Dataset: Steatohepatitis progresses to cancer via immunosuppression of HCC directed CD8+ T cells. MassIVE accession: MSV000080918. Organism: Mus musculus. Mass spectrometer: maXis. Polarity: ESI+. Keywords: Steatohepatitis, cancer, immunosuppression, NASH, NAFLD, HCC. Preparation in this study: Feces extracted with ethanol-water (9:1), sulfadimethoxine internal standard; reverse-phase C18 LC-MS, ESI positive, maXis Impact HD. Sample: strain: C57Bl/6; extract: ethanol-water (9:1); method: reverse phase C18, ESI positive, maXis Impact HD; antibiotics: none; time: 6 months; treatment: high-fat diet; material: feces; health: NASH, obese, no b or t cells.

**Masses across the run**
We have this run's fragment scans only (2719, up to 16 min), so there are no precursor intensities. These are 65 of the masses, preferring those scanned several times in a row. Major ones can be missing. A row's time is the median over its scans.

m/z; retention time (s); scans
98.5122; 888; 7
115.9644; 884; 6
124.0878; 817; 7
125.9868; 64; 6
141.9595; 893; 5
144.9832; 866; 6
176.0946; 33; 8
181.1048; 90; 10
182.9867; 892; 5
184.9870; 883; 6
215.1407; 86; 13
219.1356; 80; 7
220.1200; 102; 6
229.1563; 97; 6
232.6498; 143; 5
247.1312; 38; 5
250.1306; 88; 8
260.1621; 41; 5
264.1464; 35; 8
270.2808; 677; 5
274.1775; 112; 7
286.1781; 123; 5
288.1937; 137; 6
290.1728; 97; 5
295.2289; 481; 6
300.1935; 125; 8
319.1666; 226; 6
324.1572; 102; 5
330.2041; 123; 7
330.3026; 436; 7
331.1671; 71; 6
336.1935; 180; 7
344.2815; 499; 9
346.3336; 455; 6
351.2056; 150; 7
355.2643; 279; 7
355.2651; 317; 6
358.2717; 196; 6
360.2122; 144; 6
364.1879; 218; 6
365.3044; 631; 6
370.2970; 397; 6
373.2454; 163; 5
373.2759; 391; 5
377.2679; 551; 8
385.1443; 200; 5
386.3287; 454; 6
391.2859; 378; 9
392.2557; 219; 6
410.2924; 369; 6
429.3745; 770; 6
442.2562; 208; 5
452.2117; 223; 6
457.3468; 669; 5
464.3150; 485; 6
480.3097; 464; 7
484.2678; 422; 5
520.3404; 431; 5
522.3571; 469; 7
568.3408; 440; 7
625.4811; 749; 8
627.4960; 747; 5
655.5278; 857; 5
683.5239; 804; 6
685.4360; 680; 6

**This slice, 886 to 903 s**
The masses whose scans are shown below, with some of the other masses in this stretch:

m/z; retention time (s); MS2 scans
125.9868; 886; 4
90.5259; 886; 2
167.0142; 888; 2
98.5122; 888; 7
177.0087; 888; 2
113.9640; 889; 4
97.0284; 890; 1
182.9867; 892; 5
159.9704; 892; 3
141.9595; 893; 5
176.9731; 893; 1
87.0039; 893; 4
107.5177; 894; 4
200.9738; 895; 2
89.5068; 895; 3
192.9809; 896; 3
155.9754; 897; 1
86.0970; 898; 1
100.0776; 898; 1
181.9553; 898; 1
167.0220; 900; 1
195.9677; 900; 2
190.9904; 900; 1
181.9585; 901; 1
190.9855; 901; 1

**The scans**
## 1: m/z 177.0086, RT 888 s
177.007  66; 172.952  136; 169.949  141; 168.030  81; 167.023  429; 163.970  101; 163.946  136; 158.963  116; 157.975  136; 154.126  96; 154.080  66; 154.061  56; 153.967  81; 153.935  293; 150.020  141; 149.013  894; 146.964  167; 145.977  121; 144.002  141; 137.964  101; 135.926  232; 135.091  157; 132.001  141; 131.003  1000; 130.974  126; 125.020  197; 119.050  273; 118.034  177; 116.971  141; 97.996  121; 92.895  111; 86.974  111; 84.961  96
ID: Likely metal adduct ion. A better scan would help confirm this. (p = 0.95)

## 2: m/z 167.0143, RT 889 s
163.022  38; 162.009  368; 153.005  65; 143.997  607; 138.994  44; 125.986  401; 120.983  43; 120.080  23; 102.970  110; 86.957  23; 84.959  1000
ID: Reads as manganese adduct ion (MnC6H10NO+). (p = 0.63)

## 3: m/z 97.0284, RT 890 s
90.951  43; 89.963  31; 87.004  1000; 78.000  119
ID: Best ion formula, uncertain: C5H5O2+. A better scan would help confirm this. Some main peaks are unassigned, so the spectrum may be mixed.

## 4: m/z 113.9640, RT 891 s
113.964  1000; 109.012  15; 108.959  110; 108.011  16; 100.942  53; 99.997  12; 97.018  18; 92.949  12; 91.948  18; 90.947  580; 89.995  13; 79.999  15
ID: Likely inorganic or metal-containing ion. (p = 0.80)

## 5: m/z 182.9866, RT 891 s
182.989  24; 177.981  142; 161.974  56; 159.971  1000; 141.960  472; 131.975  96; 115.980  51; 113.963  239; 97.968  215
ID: Likely inorganic or metal-containing ion. (p = 0.80)

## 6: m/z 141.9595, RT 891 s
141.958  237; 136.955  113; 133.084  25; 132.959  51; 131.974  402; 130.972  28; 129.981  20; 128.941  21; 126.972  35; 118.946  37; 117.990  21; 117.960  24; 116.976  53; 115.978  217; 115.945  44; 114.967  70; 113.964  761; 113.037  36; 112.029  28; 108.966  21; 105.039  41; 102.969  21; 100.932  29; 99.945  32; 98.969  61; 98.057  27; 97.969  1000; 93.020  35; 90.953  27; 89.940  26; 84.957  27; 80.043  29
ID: Likely inorganic or metal-containing ion. (p = 0.80)

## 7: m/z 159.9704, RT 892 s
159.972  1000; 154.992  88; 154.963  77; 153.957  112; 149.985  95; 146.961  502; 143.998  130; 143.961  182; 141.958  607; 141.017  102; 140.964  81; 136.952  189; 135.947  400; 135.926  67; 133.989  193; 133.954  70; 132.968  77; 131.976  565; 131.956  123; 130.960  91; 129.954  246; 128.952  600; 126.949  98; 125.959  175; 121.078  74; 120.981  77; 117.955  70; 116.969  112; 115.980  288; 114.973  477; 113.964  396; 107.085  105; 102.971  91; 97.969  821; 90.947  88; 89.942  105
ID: Best ion formula, uncertain: C4H2NO4S+. A better scan would help confirm this.

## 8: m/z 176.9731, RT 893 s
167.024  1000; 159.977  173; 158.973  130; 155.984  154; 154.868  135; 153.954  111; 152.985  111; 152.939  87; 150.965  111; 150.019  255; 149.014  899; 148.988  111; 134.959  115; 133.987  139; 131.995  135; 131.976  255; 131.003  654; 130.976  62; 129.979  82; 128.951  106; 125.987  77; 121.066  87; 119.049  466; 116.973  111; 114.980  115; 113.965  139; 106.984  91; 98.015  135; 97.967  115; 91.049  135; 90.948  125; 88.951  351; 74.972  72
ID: Best ion formula, uncertain: CH7O6P2+. A better scan would help confirm this. Some main peaks are unassigned, so the spectrum may be mixed.

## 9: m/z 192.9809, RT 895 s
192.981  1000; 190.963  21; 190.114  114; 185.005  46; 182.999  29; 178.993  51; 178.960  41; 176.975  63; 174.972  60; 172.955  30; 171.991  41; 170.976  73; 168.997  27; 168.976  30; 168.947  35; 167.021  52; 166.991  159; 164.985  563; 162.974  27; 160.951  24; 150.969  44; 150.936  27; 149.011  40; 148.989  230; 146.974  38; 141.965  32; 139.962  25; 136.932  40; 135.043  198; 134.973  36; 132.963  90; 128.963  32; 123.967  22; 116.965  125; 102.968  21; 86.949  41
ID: Best ion formula, uncertain: C5H5O6S+. A better scan would help confirm this. (p = 0.81).
Peak assignments:
- 116.965 = C3HO3S+ loss of C2H4O3
- 128.963 = C4HO3S+ loss of CH2O2 + H2O
- 146.974 = C4H3O4S+ loss of CH2O2
- 148.989 = C4H5O4S+ loss of CO2
- 150.969 = C3H3O5S+ loss of C2H2O
- 164.985 = C4H5O5S+ loss of CO
- 174.972 = C5H3O5S+ loss of H2O
- 192.981 = C5H5O6S+ precursor

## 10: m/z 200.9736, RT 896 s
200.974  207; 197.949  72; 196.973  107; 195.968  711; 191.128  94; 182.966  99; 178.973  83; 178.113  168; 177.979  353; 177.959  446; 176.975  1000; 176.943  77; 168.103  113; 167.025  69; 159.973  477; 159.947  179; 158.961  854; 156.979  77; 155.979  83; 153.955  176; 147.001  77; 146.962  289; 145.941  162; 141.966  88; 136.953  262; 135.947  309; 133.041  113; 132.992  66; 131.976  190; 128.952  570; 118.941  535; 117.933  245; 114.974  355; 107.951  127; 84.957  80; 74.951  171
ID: Likely inorganic or metal-containing ion. (p = 0.80)

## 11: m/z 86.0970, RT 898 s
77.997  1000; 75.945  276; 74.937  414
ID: Best ion formula, uncertain: C5H12N+.

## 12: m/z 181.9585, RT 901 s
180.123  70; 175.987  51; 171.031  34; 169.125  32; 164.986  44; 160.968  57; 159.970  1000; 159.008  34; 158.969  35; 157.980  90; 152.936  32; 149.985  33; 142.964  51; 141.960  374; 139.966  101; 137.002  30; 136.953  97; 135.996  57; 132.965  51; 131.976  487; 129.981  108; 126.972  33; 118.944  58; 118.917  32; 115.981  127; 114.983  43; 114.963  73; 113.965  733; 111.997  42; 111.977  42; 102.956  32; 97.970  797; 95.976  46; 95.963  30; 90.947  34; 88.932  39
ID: Likely inorganic or metal-containing ion. (p = 0.80)

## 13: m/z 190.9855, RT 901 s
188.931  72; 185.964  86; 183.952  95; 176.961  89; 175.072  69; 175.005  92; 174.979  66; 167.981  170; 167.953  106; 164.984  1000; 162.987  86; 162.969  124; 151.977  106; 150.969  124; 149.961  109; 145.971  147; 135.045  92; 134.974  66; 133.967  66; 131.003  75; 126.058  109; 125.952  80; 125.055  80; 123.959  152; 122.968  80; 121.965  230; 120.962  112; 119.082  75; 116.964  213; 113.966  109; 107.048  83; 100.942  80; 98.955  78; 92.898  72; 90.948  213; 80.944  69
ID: Tentative formulas, best first: C5H4ClN2O4+, score 0.15. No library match.

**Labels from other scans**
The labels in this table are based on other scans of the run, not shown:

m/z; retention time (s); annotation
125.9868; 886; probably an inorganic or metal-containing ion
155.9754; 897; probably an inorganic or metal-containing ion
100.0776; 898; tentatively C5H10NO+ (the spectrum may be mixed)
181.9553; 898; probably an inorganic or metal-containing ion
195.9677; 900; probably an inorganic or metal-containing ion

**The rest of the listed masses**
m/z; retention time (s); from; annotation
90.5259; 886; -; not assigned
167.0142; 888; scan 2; probably a manganese adduct ion
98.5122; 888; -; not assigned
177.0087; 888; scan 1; probably a metal adduct ion
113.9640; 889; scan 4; probably an inorganic or metal-containing ion
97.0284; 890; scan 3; tentatively C5H5O2+ (the spectrum may be mixed)
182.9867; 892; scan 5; probably an inorganic or metal-containing ion
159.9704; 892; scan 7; tentatively C4H2NO4S+
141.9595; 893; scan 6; probably an inorganic or metal-containing ion
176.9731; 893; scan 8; tentatively CH7O6P2+ (the spectrum may be mixed)
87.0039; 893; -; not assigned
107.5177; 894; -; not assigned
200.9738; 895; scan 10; probably an inorganic or metal-containing ion
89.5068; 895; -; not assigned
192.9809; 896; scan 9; tentatively C5H5O6S+
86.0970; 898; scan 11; tentatively C5H12N+
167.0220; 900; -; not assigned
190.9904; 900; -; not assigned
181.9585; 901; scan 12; probably an inorganic or metal-containing ion
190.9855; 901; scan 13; not assigned